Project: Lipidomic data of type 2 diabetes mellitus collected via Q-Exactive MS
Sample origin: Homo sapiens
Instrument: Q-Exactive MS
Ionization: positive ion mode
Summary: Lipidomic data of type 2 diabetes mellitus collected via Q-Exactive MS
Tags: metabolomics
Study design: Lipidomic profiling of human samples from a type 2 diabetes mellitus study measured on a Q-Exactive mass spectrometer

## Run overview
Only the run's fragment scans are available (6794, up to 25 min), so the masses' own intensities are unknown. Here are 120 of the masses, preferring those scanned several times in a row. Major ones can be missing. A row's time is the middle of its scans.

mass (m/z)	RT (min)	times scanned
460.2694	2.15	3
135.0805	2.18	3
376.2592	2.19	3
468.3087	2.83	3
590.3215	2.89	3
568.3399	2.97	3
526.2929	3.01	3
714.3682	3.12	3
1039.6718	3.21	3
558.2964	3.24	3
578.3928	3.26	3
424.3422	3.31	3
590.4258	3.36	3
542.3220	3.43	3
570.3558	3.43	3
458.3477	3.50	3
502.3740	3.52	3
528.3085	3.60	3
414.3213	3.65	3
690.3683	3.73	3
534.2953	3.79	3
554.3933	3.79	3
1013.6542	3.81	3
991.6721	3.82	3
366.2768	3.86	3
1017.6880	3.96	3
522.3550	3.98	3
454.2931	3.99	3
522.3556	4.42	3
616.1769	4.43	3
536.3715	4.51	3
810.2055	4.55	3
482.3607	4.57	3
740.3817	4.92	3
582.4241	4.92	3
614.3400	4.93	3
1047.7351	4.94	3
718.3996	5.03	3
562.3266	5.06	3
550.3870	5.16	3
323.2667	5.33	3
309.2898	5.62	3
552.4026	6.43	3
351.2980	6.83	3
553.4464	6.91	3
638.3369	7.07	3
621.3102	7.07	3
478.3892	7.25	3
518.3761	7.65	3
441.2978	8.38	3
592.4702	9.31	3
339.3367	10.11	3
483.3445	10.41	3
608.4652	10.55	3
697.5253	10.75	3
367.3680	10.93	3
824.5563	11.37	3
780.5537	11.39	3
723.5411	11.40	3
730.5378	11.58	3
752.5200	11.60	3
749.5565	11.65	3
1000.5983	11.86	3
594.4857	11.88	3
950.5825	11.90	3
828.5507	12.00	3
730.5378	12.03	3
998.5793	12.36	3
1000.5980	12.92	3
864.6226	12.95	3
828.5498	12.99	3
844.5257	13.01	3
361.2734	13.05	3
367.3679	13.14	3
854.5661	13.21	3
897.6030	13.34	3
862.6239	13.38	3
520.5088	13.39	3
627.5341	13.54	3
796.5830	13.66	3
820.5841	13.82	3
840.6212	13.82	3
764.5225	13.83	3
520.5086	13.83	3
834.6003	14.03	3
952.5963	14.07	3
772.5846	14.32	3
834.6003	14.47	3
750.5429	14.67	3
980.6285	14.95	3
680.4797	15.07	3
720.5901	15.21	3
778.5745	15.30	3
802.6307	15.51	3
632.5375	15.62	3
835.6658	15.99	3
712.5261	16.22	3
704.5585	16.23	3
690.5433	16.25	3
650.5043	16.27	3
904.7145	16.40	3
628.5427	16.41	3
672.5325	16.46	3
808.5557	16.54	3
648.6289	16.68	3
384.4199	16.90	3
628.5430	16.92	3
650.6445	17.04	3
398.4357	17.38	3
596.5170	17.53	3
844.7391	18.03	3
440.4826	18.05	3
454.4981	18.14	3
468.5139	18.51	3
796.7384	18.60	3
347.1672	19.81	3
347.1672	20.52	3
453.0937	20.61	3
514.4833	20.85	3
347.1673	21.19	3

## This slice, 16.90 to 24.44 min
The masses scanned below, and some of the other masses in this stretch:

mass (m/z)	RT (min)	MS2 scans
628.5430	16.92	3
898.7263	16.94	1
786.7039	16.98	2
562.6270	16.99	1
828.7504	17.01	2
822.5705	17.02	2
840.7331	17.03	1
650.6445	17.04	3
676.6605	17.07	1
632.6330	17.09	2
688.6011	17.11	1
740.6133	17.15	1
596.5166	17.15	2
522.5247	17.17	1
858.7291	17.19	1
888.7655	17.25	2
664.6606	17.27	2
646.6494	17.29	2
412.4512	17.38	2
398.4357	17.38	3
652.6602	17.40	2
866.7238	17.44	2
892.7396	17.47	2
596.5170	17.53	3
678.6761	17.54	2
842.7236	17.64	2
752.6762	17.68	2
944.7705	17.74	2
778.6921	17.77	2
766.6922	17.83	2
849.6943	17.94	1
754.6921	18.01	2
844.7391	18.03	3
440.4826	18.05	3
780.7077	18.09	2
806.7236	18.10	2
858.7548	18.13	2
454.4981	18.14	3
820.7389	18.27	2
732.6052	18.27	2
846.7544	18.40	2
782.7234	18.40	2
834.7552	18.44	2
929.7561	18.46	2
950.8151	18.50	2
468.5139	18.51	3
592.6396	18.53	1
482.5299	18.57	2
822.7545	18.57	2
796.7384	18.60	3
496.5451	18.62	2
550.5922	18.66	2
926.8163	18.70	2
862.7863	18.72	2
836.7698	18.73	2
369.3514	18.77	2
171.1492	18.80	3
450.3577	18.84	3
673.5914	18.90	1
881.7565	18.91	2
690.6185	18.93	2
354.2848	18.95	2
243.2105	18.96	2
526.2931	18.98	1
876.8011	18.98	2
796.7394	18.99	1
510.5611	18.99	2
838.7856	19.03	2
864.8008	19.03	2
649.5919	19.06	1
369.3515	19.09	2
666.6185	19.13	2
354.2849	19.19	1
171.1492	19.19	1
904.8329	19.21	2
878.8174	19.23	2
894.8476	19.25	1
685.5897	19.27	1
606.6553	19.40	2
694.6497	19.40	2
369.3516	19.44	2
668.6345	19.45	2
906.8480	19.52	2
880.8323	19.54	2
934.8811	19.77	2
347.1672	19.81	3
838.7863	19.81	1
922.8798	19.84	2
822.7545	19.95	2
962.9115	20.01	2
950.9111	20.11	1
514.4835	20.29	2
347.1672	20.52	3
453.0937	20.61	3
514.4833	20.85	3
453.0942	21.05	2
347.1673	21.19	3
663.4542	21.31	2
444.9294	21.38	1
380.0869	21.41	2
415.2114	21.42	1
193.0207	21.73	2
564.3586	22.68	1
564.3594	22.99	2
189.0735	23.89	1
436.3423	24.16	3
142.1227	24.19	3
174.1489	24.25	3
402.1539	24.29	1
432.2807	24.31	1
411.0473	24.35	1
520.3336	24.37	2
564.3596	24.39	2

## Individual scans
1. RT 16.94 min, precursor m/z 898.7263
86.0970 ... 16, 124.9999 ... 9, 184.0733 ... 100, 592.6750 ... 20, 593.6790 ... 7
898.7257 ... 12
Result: Fragments are those of a phosphatidylcholine. Mass fits PC 44:2, C52H100NO8P, as [M+H]+.
Assigned peaks: m/z 86.0970 C5H12N+ | m/z 124.9999 C2H6O4P+ | m/z 184.0733 C5H15NO4P+ | m/z 898.7257 C52H101NO8P+ (precursor)

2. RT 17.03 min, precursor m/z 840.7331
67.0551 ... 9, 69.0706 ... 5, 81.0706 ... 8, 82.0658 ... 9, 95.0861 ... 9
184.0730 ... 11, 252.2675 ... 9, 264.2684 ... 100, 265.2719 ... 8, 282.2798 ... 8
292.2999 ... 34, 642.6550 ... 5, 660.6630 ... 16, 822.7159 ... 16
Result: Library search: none. Formula: undetermined. Fragments with one fitting formula: 95.0861 C7H11+, 82.0658 C5H8N+, 81.0706 C6H9+, 69.0706 C5H9+.

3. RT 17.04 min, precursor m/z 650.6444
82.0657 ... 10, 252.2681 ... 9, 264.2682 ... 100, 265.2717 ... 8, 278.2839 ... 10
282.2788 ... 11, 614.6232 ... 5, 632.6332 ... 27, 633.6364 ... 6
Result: Level 3: Cer 18:1;O2/24:0 | C42H83NO3 | [M+H]+.
Assigned peaks: m/z 82.0657 C5H8N+

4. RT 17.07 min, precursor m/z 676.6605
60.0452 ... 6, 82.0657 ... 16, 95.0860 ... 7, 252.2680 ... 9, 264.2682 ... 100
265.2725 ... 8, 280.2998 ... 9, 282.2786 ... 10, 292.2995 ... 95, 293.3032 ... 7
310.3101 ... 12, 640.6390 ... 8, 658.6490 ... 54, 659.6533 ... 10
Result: ceramide; Cer 44:2;O2; C44H85NO3; [M+H]+.
Assigned peaks: m/z 60.0452 C2H6NO+ | m/z 82.0657 C5H8N+ | m/z 95.0860 C7H11+ | m/z 640.6390 C44H82NO+ (loss of 2 H2O)

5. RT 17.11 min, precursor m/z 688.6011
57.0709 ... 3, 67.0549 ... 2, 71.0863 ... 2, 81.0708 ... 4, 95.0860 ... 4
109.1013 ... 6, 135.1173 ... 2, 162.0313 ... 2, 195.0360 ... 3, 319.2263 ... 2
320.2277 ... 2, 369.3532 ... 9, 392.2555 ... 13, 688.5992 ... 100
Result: Elutes with scan 3, and together they fit one molecule, C42H83NO3, as [M+H]+ there and [M+K]+ here. Without that clue: [M+NH4]+ of CE 20:5, C47H74O2 (rule-based lipid annotation).
Assigned peaks: m/z 57.0709 C4H9+ | m/z 67.0549 C5H7+ | m/z 71.0863 C5H11+ | m/z 81.0708 C6H9+ | m/z 95.0860 C7H11+ | m/z 109.1013 C8H13+ | m/z 135.1173 C10H15+ | m/z 369.3532 C27H45+ | m/z 688.5992 C47H78NO2+ (precursor)

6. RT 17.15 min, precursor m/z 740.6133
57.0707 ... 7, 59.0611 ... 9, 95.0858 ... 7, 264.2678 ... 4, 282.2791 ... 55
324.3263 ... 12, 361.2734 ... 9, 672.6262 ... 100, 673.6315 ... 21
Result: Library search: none. Formula: undetermined. Fragments with one fitting formula: 95.0858 C7H11+, 59.0611 C2H7N2+.

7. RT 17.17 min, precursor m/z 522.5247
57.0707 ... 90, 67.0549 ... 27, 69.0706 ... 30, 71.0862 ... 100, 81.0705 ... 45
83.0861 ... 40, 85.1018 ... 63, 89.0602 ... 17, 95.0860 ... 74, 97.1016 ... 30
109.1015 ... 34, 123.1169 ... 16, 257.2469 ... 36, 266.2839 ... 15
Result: The ion is C34H68NO2+.
Assigned peaks: m/z 57.0707 C4H9+ | m/z 67.0549 C5H7+ | m/z 69.0706 C5H9+ | m/z 71.0862 C5H11+ | m/z 81.0705 C6H9+ | m/z 83.0861 C6H11+ | m/z 85.1018 C6H13+ | m/z 95.0860 C7H11+ | m/z 97.1016 C7H13+ | m/z 109.1015 C8H13+ | m/z 123.1169 C9H15+

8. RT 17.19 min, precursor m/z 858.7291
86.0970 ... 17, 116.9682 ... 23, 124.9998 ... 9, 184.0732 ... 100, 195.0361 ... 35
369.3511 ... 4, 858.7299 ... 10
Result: Level 3: PC O-42:1 | C50H100NO7P | [M+H]+.
Assigned peaks: m/z 86.0970 C5H12N+ | m/z 124.9998 C2H6O4P+ | m/z 184.0732 C5H15NO4P+ | m/z 858.7299 C50H101NO7P+ (precursor)

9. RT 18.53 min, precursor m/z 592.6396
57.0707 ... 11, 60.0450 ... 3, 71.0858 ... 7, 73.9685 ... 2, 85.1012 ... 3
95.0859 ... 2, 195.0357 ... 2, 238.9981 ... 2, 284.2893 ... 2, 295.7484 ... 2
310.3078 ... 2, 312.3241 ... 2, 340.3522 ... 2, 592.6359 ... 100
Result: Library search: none. Formula: undetermined. Fragments with one fitting formula: 95.0859 C7H11+, 85.1012 C6H13+, 71.0858 C5H11+, 60.0450 C2H6NO+.

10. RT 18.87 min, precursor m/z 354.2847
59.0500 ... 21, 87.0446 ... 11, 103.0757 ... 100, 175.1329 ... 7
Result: Likely formula C17H36O6 ([M+NH4]+, ion C17H40NO6+). Likely class: Organooxygen compounds.
Ranked candidates for C17H36O6 [M+NH4]+: CCCCOCCOCCOCOCCOCCOCCCC: 42% | not listed: 58%
Assigned peaks: m/z 59.0500 C3H7O+ | m/z 87.0446 C4H7O2+ | m/z 103.0757 C5H11O2+ | m/z 175.1329 C9H19O3+

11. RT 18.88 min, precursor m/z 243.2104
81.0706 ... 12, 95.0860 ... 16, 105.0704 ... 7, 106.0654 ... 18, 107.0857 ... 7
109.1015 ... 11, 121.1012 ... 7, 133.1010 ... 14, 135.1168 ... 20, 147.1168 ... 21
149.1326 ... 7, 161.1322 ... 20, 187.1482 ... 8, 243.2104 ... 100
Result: The ion is C18H27+.
Assigned peaks: m/z 81.0706 C6H9+ | m/z 95.0860 C7H11+ | m/z 105.0704 C8H9+ | m/z 107.0857 C8H11+ | m/z 109.1015 C8H13+ | m/z 121.1012 C9H13+ | m/z 133.1010 C10H13+ | m/z 135.1168 C10H15+ | m/z 147.1168 C11H15+ (loss of C7H12) | m/z 149.1326 C11H17+ (loss of C7H10) | m/z 161.1322 C12H17+ (loss of C6H10) | m/z 187.1482 C14H19+ (loss of C4H8) | m/z 243.2104 C18H27+ (precursor)

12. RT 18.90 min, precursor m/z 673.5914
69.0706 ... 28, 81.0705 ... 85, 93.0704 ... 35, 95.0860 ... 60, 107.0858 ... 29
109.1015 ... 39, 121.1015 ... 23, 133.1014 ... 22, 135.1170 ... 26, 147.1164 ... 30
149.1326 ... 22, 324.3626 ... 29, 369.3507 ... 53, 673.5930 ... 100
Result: Likely the lipid CE 20:4 (C47H76O2, [M+H]+).
Assigned peaks: m/z 69.0706 C5H9+ | m/z 81.0705 C6H9+ | m/z 93.0704 C7H9+ | m/z 95.0860 C7H11+ | m/z 107.0858 C8H11+ | m/z 109.1015 C8H13+ | m/z 121.1015 C9H13+ | m/z 133.1014 C10H13+ | m/z 135.1170 C10H15+ | m/z 147.1164 C11H15+ | m/z 149.1326 C11H17+ | m/z 673.5930 C47H77O2+ (precursor)

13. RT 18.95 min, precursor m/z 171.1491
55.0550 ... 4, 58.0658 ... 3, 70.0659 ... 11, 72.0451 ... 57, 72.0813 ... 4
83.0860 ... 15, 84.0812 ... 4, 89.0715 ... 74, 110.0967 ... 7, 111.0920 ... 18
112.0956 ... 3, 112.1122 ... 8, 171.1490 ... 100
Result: Likely formula C9H18N2O ([M+H]+, ion C9H19N2O+).
Ranked candidates for C9H18N2O [M+H]+: 3-Cyclohexyl-1,1-dimethylurea, CN(C)C(=O)NC1CCCCC1: 28% | not listed: 72%
Assigned peaks: m/z 55.0550 C4H7+ | m/z 58.0658 C3H8N+ | m/z 70.0659 C4H8N+ | m/z 72.0451 C3H6NO+ (loss of C6H13N) | m/z 72.0813 C4H10N+ (loss of C5H9NO) | m/z 83.0860 C6H11+ (loss of C3H8N2O) | m/z 84.0812 C5H10N+ (loss of C4H9NO) | m/z 89.0715 C3H9N2O+ (loss of C6H10) | m/z 110.0967 C7H12N+ (loss of C2H7NO) | m/z 111.0920 C6H11N2+ (loss of C3H8O) | m/z 112.1122 C7H14N+ (loss of C2H5NO) | m/z 171.1490 C9H19N2O+ (precursor)

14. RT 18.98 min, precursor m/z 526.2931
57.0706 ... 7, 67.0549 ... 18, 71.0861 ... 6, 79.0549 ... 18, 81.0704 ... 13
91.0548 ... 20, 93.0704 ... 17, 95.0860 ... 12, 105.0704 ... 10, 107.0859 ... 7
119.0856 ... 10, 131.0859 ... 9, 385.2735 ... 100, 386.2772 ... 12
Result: lysophosphatidylethanolamine; LPE 22:6; C27H44NO7P; [M+H]+.
Assigned peaks: m/z 57.0706 C4H9+ | m/z 67.0549 C5H7+ | m/z 71.0861 C5H11+ | m/z 79.0549 C6H7+ | m/z 81.0704 C6H9+ | m/z 91.0548 C7H7+ | m/z 93.0704 C7H9+ | m/z 95.0860 C7H11+ | m/z 105.0704 C8H9+ | m/z 107.0859 C8H11+ | m/z 119.0856 C9H11+ | m/z 131.0859 C10H11+

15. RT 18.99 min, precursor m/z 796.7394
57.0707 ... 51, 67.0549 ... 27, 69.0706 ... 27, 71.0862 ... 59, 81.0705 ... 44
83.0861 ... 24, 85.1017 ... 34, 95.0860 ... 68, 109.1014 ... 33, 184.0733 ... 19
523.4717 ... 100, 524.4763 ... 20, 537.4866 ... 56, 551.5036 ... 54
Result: [M+NH4]+ of TG 46:0, C49H94O6 (rule-based lipid annotation). Only the total of carbons and double bonds is known.
Assigned peaks: m/z 57.0707 C4H9+ | m/z 67.0549 C5H7+ | m/z 69.0706 C5H9+ | m/z 71.0862 C5H11+ | m/z 81.0705 C6H9+ | m/z 83.0861 C6H11+ | m/z 85.1017 C6H13+ | m/z 95.0860 C7H11+ | m/z 109.1014 C8H13+ | m/z 551.5036 C35H67O4+

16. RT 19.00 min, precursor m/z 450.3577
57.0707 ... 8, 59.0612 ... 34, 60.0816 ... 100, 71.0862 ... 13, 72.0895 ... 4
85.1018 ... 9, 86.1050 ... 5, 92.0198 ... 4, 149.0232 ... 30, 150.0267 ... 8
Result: The ion is C27H48NO4+. Another ion of the same compound would help confirm this.
Assigned peaks: m/z 57.0707 C4H9+ | m/z 71.0862 C5H11+ | m/z 85.1018 C6H13+ | m/z 149.0232 C8H5O3+

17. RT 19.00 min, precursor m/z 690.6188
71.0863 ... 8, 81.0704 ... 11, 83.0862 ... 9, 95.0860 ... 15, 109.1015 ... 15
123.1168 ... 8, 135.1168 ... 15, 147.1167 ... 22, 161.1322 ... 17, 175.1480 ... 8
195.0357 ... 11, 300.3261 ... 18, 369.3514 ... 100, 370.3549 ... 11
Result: Comes out with scan 12, and the two masses fit one molecule, C47H76O2, as [M+H]+ there and [M+NH4]+ here. CE 20:4, C47H76O2, [M+NH4]+; cholesteryl ester by its class-specific fragments.
Assigned peaks: m/z 71.0863 C5H11+ | m/z 81.0704 C6H9+ | m/z 83.0862 C6H11+ | m/z 95.0860 C7H11+ | m/z 109.1015 C8H13+ | m/z 123.1168 C9H15+ | m/z 135.1168 C10H15+ | m/z 147.1167 C11H15+ | m/z 161.1322 C12H17+ | m/z 175.1480 C13H19+ | m/z 300.3261 C19H42NO+

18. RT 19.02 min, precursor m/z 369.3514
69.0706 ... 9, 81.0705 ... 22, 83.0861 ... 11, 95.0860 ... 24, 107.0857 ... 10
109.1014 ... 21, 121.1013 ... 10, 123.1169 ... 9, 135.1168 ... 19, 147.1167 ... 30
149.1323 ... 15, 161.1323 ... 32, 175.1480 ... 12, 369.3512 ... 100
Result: The ion is C27H45+. Likely class: Steroids and steroid derivatives. Possibly formed in the source.
Assigned peaks: m/z 69.0706 C5H9+ | m/z 81.0705 C6H9+ | m/z 83.0861 C6H11+ | m/z 95.0860 C7H11+ | m/z 107.0857 C8H11+ | m/z 109.1014 C8H13+ | m/z 121.1013 C9H13+ | m/z 123.1169 C9H15+ | m/z 135.1168 C10H15+ | m/z 147.1167 C11H15+ | m/z 149.1323 C11H17+ | m/z 161.1323 C12H17+ | m/z 175.1480 C13H19+ | m/z 369.3512 C27H45+ (precursor)

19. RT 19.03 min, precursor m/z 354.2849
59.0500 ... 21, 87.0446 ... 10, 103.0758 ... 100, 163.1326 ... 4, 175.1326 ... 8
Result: Likely formula C17H36O6 ([M+NH4]+, ion C17H40NO6+). Likely class: Organooxygen compounds.
Ranked candidates for C17H36O6 [M+NH4]+: CCCCOCCOCCOCOCCOCCOCCCC: 42% | not listed: 58%
Assigned peaks: m/z 59.0500 C3H7O+ | m/z 87.0446 C4H7O2+ | m/z 103.0758 C5H11O2+ | m/z 163.1326 C8H19O3+ | m/z 175.1326 C9H19O3+

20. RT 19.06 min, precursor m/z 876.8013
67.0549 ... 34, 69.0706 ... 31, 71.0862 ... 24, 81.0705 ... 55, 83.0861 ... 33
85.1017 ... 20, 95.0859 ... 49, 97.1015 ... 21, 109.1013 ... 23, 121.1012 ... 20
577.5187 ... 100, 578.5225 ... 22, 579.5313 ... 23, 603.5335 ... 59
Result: triacylglycerol; TG 52:2; C55H102O6; [M+NH4]+.
Assigned peaks: m/z 67.0549 C5H7+ | m/z 69.0706 C5H9+ | m/z 71.0862 C5H11+ | m/z 81.0705 C6H9+ | m/z 83.0861 C6H11+ | m/z 85.1017 C6H13+ | m/z 95.0859 C7H11+ | m/z 97.1015 C7H13+ | m/z 109.1013 C8H13+ | m/z 121.1012 C9H13+

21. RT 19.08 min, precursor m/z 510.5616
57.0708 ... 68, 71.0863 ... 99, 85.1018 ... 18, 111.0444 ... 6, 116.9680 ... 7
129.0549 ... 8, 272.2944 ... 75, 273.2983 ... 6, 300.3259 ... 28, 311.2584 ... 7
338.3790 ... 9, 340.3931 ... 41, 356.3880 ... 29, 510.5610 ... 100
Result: The ion is C34H72NO+.
Assigned peaks: m/z 57.0708 C4H9+ | m/z 71.0863 C5H11+ | m/z 85.1018 C6H13+ | m/z 338.3790 C23H48N+ | m/z 510.5610 C34H72NO+ (precursor)

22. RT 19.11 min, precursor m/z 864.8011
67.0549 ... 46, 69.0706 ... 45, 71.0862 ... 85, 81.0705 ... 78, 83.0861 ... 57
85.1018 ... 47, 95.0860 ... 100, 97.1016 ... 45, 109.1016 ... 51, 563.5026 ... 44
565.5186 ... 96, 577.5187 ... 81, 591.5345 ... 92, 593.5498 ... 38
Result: triacylglycerol; TG 51:1; C54H102O6; [M+NH4]+.
Assigned peaks: m/z 67.0549 C5H7+ | m/z 69.0706 C5H9+ | m/z 71.0862 C5H11+ | m/z 81.0705 C6H9+ | m/z 83.0861 C6H11+ | m/z 85.1018 C6H13+ | m/z 95.0860 C7H11+ | m/z 97.1016 C7H13+ | m/z 109.1016 C8H13+

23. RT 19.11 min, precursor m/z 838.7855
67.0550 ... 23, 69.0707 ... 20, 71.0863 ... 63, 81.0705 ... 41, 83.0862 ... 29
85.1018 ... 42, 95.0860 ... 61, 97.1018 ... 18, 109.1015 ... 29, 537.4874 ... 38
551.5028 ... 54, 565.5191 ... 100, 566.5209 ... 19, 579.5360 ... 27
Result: Level 3: TG 49:0 | C52H100O6 | [M+NH4]+.
Assigned peaks: m/z 67.0550 C5H7+ | m/z 69.0707 C5H9+ | m/z 71.0863 C5H11+ | m/z 81.0705 C6H9+ | m/z 83.0862 C6H11+ | m/z 85.1018 C6H13+ | m/z 95.0860 C7H11+ | m/z 97.1018 C7H13+ | m/z 109.1015 C8H13+ | m/z 565.5191 C36H69O4+ | m/z 579.5360 C37H71O4+

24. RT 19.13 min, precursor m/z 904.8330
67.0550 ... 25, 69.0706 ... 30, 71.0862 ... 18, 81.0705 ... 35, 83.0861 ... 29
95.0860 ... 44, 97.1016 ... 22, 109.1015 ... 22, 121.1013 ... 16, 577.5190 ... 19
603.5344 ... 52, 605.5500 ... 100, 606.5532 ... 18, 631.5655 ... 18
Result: [M+NH4]+ of TG 54:2, C57H106O6 (rule-based lipid annotation).
Assigned peaks: m/z 67.0550 C5H7+ | m/z 69.0706 C5H9+ | m/z 71.0862 C5H11+ | m/z 81.0705 C6H9+ | m/z 83.0861 C6H11+ | m/z 95.0860 C7H11+ | m/z 97.1016 C7H13+ | m/z 109.1015 C8H13+ | m/z 121.1013 C9H13+ | m/z 577.5190 C37H69O4+

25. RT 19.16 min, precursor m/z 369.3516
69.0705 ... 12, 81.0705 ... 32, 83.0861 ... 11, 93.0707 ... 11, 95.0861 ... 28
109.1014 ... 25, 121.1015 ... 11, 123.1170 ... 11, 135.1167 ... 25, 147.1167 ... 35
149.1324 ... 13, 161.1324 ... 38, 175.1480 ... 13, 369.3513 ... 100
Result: The ion is C27H45+. Likely class: Steroids and steroid derivatives. Possibly formed in the source.
Assigned peaks: m/z 69.0705 C5H9+ | m/z 81.0705 C6H9+ | m/z 83.0861 C6H11+ | m/z 93.0707 C7H9+ | m/z 95.0861 C7H11+ | m/z 109.1014 C8H13+ | m/z 121.1015 C9H13+ | m/z 123.1170 C9H15+ | m/z 135.1167 C10H15+ | m/z 147.1167 C11H15+ | m/z 149.1324 C11H17+ | m/z 161.1324 C12H17+ | m/z 175.1480 C13H19+ | m/z 369.3513 C27H45+ (precursor)

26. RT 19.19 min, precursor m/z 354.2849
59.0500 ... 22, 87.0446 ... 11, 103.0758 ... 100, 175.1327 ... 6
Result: Likely formula C17H36O6 ([M+NH4]+, ion C17H40NO6+). Likely class: Organooxygen compounds.
Ranked candidates for C17H36O6 [M+NH4]+: CCCCOCCOCCOCOCCOCCOCCCC: 42% | not listed: 58%
Assigned peaks: m/z 59.0500 C3H7O+ | m/z 87.0446 C4H7O2+ | m/z 103.0758 C5H11O2+ | m/z 175.1327 C9H19O3+

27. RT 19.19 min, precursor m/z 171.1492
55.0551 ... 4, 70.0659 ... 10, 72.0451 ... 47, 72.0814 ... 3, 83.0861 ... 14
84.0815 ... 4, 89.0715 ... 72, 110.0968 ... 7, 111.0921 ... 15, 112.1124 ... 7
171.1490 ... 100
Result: Likely formula C9H18N2O ([M+H]+, ion C9H19N2O+).
Ranked candidates for C9H18N2O [M+H]+: 3-Cyclohexyl-1,1-dimethylurea, CN(C)C(=O)NC1CCCCC1: 28% | not listed: 72%
Assigned peaks: m/z 55.0551 C4H7+ | m/z 70.0659 C4H8N+ | m/z 72.0451 C3H6NO+ (loss of C6H13N) | m/z 72.0814 C4H10N+ (loss of C5H9NO) | m/z 83.0861 C6H11+ (loss of C3H8N2O) | m/z 84.0815 C5H10N+ (loss of C4H9NO) | m/z 89.0715 C3H9N2O+ (loss of C6H10) | m/z 110.0968 C7H12N+ (loss of C2H7NO) | m/z 111.0921 C6H11N2+ (loss of C3H8O) | m/z 112.1124 C7H14N+ (loss of C2H5NO) | m/z 171.1490 C9H19N2O+ (precursor)

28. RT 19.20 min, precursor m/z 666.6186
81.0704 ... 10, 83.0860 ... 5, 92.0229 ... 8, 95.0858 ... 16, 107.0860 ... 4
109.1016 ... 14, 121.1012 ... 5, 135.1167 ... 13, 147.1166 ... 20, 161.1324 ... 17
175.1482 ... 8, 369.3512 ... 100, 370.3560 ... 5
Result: CE 18:2, C45H76O2, [M+NH4]+; cholesteryl ester by its class-specific fragments.
Assigned peaks: m/z 81.0704 C6H9+ | m/z 83.0860 C6H11+ | m/z 95.0858 C7H11+ | m/z 107.0860 C8H11+ | m/z 109.1016 C8H13+ | m/z 121.1012 C9H13+ | m/z 135.1167 C10H15+ | m/z 147.1166 C11H15+ | m/z 161.1324 C12H17+ | m/z 175.1482 C13H19+

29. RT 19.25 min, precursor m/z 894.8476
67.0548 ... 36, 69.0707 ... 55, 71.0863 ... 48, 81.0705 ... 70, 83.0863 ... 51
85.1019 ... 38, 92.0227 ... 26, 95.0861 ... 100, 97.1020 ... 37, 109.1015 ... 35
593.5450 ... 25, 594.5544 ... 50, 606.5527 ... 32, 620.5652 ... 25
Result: Ion formula probably C56H112NO6+.
Assigned peaks: m/z 67.0548 C5H7+ | m/z 69.0707 C5H9+ | m/z 71.0863 C5H11+ | m/z 81.0705 C6H9+ | m/z 83.0863 C6H11+ | m/z 85.1019 C6H13+ | m/z 95.0861 C7H11+ | m/z 97.1020 C7H13+ | m/z 109.1015 C8H13+

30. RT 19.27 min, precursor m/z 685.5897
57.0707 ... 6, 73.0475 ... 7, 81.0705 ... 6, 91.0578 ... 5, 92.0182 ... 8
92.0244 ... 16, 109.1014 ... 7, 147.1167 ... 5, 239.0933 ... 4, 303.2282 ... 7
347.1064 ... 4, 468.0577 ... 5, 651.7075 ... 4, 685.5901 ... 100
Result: The ion is C46H78NaO2+. This scan alone may not settle the call.

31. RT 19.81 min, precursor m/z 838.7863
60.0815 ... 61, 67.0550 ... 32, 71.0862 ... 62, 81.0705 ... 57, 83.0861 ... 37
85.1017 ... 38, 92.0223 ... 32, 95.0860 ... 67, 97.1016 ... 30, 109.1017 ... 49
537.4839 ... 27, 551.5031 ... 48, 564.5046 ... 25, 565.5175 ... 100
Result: The ion is C52H104NO6+. Likely class: Glycerolipids.
Assigned peaks: m/z 67.0550 C5H7+ | m/z 71.0862 C5H11+ | m/z 81.0705 C6H9+ | m/z 83.0861 C6H11+ | m/z 85.1017 C6H13+ | m/z 95.0860 C7H11+ | m/z 97.1016 C7H13+ | m/z 109.1017 C8H13+

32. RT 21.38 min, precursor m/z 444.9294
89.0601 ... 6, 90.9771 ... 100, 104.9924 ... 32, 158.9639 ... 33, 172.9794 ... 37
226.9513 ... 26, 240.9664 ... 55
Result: Likely inorganic or metal-containing ion.

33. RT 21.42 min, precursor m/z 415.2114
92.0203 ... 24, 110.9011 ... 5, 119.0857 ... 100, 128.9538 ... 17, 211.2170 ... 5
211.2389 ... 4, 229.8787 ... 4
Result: Ion formula probably C24H31O6+.
Assigned peaks: m/z 119.0857 C9H11+

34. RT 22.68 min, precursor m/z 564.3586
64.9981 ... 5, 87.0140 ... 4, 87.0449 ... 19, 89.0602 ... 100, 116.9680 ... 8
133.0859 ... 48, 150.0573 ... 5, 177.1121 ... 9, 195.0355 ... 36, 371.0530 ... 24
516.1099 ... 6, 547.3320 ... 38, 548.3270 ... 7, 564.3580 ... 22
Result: Tentatively dodecaethylene glycol, OCCOCCOCCOCCOCCOCCOCCOCCOCCOCCOCCOCCO (C24H50O13, [M+NH4]+). Likely class: Organooxygen compounds.
Ranked candidates for C24H50O13 [M+NH4]+: dodecaethylene glycol, OCCOCCOCCOCCOCCOCCOCCOCCOCCOCCOCCOCCO: 63% | not listed: 37%
Assigned peaks: m/z 87.0449 C4H7O2+ | m/z 89.0602 C4H9O2+ | m/z 133.0859 C6H13O3+ | m/z 177.1121 C8H17O4+ | m/z 564.3580 C24H54NO13+ (precursor)

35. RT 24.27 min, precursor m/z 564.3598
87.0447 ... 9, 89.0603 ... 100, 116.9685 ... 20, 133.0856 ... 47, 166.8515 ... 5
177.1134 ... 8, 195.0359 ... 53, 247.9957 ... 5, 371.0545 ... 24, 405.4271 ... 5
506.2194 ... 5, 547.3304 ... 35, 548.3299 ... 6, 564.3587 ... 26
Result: Tentatively dodecaethylene glycol, OCCOCCOCCOCCOCCOCCOCCOCCOCCOCCOCCOCCO (C24H50O13, [M+NH4]+). Likely class: Organooxygen compounds.
Ranked candidates for C24H50O13 [M+NH4]+: dodecaethylene glycol, OCCOCCOCCOCCOCCOCCOCCOCCOCCOCCOCCOCCO: 62% | not listed: 38%
Assigned peaks: m/z 87.0447 C4H7O2+ | m/z 89.0603 C4H9O2+ | m/z 133.0856 C6H13O3+ | m/z 177.1134 C8H17O4+ | m/z 548.3299 C23H50NO13+ (loss of CH4) | m/z 564.3587 C24H54NO13+ (precursor)

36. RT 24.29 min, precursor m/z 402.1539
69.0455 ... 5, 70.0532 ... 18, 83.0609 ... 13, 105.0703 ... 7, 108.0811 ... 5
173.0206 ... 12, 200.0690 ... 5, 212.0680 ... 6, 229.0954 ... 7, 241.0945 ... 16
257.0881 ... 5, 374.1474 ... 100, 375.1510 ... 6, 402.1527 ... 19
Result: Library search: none. Formula: undetermined. Fragments with one fitting formula: 108.0811 C7H10N+, 105.0703 C8H9+, 83.0609 C4H7N2+.

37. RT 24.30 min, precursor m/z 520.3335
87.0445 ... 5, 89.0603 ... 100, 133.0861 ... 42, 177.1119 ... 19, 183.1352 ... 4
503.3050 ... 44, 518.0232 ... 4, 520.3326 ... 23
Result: Tentatively undecaethylene glycol, OCCOCCOCCOCCOCCOCCOCCOCCOCCOCCOCCO (C22H46O12, [M+NH4]+). Likely class: Organooxygen compounds.
Ranked candidates for C22H46O12 [M+NH4]+: undecaethylene glycol, OCCOCCOCCOCCOCCOCCOCCOCCOCCOCCOCCO: 62% | not listed: 38%
Assigned peaks: m/z 87.0445 C4H7O2+ | m/z 89.0603 C4H9O2+ | m/z 133.0861 C6H13O3+ | m/z 177.1119 C8H17O4+ | m/z 520.3326 C22H50NO12+ (precursor)

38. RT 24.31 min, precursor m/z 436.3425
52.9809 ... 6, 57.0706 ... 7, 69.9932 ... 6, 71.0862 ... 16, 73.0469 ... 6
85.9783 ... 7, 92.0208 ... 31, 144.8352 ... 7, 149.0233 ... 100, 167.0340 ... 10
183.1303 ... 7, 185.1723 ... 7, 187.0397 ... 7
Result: [M+NH4]+ of C26H42O4; probably Diisononyl phthalate, CC(C)CCCCCCOC(=O)c1ccccc1C(=O)OCCCCCCC(C)C or a near isomer. Likely class: Benzene and substituted derivatives.
Ranked candidates for C26H42O4 [M+NH4]+: Diisononyl phthalate, CC(C)CCCCCCOC(=O)c1ccccc1C(=O)OCCCCCCC(C)C: 24% | Dinonyl phthalate, CCCCCCCCCOC(=O)c1ccccc1C(=O)OCCCCCCCCC: 8% | Bis(3,5,5-trimethylhexyl) phthalate, CC(CCOC(=O)c1ccccc1C(=O)OCCC(C)CC(C)(C)C)CC(C)(C)C: 7% | bis(2-ethylheptyl) benzene-1,2-dicarboxylate, CCCCCC(CC)COC(=O)c1ccccc1C(=O)OCC(CC)CCCCC: 3% | not listed: 58%
Assigned peaks: m/z 57.0706 C4H9+ | m/z 71.0862 C5H11+ | m/z 149.0233 C8H5O3+ | m/z 167.0340 C8H7O4+

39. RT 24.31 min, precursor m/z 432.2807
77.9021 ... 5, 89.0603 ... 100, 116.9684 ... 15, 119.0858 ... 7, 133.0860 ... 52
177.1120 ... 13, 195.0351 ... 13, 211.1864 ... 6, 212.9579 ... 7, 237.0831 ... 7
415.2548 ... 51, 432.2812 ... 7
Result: Tentatively Nonaethylene glycol, OCCOCCOCCOCCOCCOCCOCCOCCOCCO (C18H38O10, [M+NH4]+).
Ranked candidates for C18H38O10 [M+NH4]+: Nonaethylene glycol, OCCOCCOCCOCCOCCOCCOCCOCCOCCO: 56% | not listed: 44%
Assigned peaks: m/z 89.0603 C4H9O2+ | m/z 119.0858 C9H11+ | m/z 133.0860 C6H13O3+ | m/z 177.1120 C8H17O4+ | m/z 415.2548 C18H39O10+ (loss of NH3) | m/z 432.2812 C18H42NO10+ (precursor)

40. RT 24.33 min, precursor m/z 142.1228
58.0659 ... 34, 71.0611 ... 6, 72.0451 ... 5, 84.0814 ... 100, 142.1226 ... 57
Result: Likely formula C8H15NO ([M+H]+, ion C8H16NO+).
Assigned peaks: m/z 58.0659 C3H8N+ (loss of C5H8O) | m/z 72.0451 C3H6NO+ (loss of C5H10) | m/z 84.0814 C5H10N+ (loss of C3H6O) | m/z 142.1226 C8H16NO+ (precursor)

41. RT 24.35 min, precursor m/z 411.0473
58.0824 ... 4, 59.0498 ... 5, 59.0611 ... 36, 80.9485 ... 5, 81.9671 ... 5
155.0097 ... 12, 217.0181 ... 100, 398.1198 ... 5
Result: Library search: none. Formula: undetermined. Fragments with one fitting formula: 59.0611 C2H7N2+, 59.0498 C3H7O+.

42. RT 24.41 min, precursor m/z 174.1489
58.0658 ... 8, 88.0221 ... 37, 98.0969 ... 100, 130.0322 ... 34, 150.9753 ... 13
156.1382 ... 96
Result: The ion is C9H20NO2+.
Assigned peaks: m/z 58.0658 C3H8N+ | m/z 98.0969 C6H12N+ (loss of C3H8O2) | m/z 156.1382 C9H18NO+ (loss of H2O)

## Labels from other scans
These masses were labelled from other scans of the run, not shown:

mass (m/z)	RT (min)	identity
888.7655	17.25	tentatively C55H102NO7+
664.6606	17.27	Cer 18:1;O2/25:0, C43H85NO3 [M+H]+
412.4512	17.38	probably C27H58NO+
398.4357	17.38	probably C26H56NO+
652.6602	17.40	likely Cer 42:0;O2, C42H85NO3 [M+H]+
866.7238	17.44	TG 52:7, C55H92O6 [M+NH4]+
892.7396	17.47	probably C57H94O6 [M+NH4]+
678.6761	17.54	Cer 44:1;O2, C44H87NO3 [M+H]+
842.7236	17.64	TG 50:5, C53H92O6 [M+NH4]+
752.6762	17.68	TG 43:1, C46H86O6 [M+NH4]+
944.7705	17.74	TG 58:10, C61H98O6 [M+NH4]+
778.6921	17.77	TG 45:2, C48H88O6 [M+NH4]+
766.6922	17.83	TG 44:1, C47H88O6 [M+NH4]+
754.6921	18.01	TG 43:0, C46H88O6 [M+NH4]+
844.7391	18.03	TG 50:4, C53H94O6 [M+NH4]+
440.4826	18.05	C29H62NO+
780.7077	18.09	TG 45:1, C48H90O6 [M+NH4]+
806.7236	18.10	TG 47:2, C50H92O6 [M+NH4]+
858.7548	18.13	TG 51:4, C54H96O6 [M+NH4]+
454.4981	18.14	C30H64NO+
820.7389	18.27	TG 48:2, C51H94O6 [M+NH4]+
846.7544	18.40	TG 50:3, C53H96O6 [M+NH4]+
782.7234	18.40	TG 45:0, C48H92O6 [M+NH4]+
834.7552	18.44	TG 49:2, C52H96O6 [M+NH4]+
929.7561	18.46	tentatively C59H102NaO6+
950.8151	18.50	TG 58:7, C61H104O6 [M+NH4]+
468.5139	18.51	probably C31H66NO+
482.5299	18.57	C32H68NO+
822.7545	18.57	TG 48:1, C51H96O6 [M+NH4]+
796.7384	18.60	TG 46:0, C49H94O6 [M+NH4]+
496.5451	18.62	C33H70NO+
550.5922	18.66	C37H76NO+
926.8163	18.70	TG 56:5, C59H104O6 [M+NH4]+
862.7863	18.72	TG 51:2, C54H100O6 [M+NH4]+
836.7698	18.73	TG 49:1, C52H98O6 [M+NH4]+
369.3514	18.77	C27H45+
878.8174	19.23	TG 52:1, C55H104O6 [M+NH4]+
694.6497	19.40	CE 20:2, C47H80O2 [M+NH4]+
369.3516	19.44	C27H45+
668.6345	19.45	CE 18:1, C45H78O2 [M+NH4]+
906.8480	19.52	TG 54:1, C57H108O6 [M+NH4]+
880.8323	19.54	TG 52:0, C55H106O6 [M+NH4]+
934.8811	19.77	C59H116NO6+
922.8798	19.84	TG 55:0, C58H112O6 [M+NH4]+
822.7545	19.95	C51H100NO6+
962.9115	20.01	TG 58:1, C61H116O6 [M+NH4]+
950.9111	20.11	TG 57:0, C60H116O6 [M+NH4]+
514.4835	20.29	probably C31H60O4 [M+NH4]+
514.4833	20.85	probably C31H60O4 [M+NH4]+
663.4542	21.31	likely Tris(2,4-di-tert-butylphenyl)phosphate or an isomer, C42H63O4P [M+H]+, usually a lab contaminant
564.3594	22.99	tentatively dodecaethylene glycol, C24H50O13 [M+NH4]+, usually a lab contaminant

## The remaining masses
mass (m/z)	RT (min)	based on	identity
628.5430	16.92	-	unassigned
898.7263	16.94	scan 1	PC 44:2, C52H100NO8P [M+H]+
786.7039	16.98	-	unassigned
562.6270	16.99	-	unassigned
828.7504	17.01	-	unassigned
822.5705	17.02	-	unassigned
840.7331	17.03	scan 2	unassigned
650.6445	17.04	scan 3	Cer 18:1;O2/24:0, C42H83NO3 [M+H]+
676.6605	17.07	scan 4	Cer 44:2;O2, C44H85NO3 [M+H]+
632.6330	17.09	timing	probably [M+H-H2O]+ of the molecule that gives 650.6445 (Cer 18:1;O2/24:0)
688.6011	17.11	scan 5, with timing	CE 20:5, C47H74O2 [M+NH4]+, though it may just be [M+K]+ of the molecule that gives 650.6445 (Cer 18:1;O2/24:0)
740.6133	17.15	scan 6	unassigned
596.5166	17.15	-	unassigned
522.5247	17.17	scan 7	C34H68NO2+
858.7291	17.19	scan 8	PC O-42:1, C50H100NO7P [M+H]+
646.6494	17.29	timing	probably [M+H-H2O]+ of the molecule that gives 664.6606 (Cer 18:1;O2/25:0)
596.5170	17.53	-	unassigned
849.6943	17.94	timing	probably [M+Na]+ of the molecule that gives 844.7391 (TG 50:4)
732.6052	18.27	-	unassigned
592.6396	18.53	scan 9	unassigned
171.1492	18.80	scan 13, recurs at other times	probably C9H18N2O [M+H]+ (perhaps background, or a peak's tail)
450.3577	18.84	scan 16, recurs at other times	probably C27H48NO4+ (perhaps background, or a peak's tail)
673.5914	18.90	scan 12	likely CE 20:4, C47H76O2 [M+H]+
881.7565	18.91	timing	probably [M+Na]+ of the molecule that gives 876.8011 (TG 52:2)
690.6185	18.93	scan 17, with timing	probably [M+NH4]+ of the molecule that gives 673.5914 (likely CE 20:4)
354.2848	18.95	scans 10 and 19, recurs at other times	probably C17H36O6 [M+NH4]+ (perhaps background, or a peak's tail)
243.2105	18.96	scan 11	C18H27+
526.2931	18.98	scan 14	LPE 22:6, C27H44NO7P [M+H]+
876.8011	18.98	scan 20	TG 52:2, C55H102O6 [M+NH4]+
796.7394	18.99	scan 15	TG 46:0, C49H94O6 [M+NH4]+
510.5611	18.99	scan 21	C34H72NO+
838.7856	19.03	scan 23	TG 49:0, C52H100O6 [M+NH4]+
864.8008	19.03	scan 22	TG 51:1, C54H102O6 [M+NH4]+
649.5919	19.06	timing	probably [M+H]+ of the molecule that gives 666.6185 (CE 18:2)
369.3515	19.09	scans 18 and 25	C27H45+
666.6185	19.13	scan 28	CE 18:2, C45H76O2 [M+NH4]+
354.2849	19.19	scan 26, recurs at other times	probably C17H36O6 [M+NH4]+ (perhaps background, or a peak's tail)
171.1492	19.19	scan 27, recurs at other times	probably C9H18N2O [M+H]+ (perhaps background, or a peak's tail)
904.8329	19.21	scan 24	TG 54:2, C57H106O6 [M+NH4]+
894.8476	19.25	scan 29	tentatively C56H112NO6+
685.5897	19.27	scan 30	probably C46H78NaO2+
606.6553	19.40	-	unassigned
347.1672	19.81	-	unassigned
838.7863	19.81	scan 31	C52H104NO6+
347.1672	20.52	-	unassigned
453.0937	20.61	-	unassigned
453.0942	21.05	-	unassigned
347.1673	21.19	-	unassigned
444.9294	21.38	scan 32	probably an inorganic or metal-containing ion
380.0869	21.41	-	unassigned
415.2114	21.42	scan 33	tentatively C24H31O6+
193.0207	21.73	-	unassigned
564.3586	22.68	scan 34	tentatively dodecaethylene glycol, C24H50O13 [M+NH4]+, usually a lab contaminant
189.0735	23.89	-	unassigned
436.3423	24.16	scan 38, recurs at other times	likely Diisononyl phthalate or an isomer, C26H42O4 [M+NH4]+, usually a lab contaminant (perhaps background, or a peak's tail)
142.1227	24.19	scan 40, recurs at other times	probably C8H15NO [M+H]+ (perhaps background, or a peak's tail)
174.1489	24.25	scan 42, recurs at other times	C9H20NO2+ (perhaps background, or a peak's tail)
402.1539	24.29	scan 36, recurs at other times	unassigned (perhaps background, or a peak's tail)
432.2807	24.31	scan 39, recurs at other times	tentatively Nonaethylene glycol, C18H38O10 [M+NH4]+, usually a lab contaminant (perhaps background, or a peak's tail)
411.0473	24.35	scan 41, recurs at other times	unassigned (perhaps background, or a peak's tail)
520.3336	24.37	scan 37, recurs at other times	tentatively undecaethylene glycol, C22H46O12 [M+NH4]+, usually a lab contaminant (perhaps background, or a peak's tail)
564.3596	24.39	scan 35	tentatively dodecaethylene glycol, C24H50O13 [M+NH4]+, usually a lab contaminant

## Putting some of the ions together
- At 17.04 min, 2 masses probably come from one molecule, Cer 18:1;O2/24:0 (C42H83NO3): 650.6445 [M+H]+ and 632.6330 [M+H-H2O]+.
- At 17.27 min, 2 masses probably come from one molecule, Cer 18:1;O2/25:0 (C43H85NO3): 664.6606 [M+H]+ and 646.6494 [M+H-H2O]+.
- At 18.03 min, 2 masses probably come from one molecule, TG 50:4 (C53H94O6): 844.7391 [M+NH4]+ and 849.6943 [M+Na]+.
- At 18.90 min, 2 masses probably come from one molecule, likely CE 20:4 (C47H76O2): 673.5914 [M+H]+ and 690.6185 [M+NH4]+.
- At 18.98 min, 2 masses probably come from one molecule, TG 52:2 (C55H102O6): 876.8011 [M+NH4]+ and 881.7565 [M+Na]+.
- At 19.13 min, 2 masses probably come from one molecule, CE 18:2 (C45H76O2): 666.6185 [M+NH4]+ and 649.5919 [M+H]+.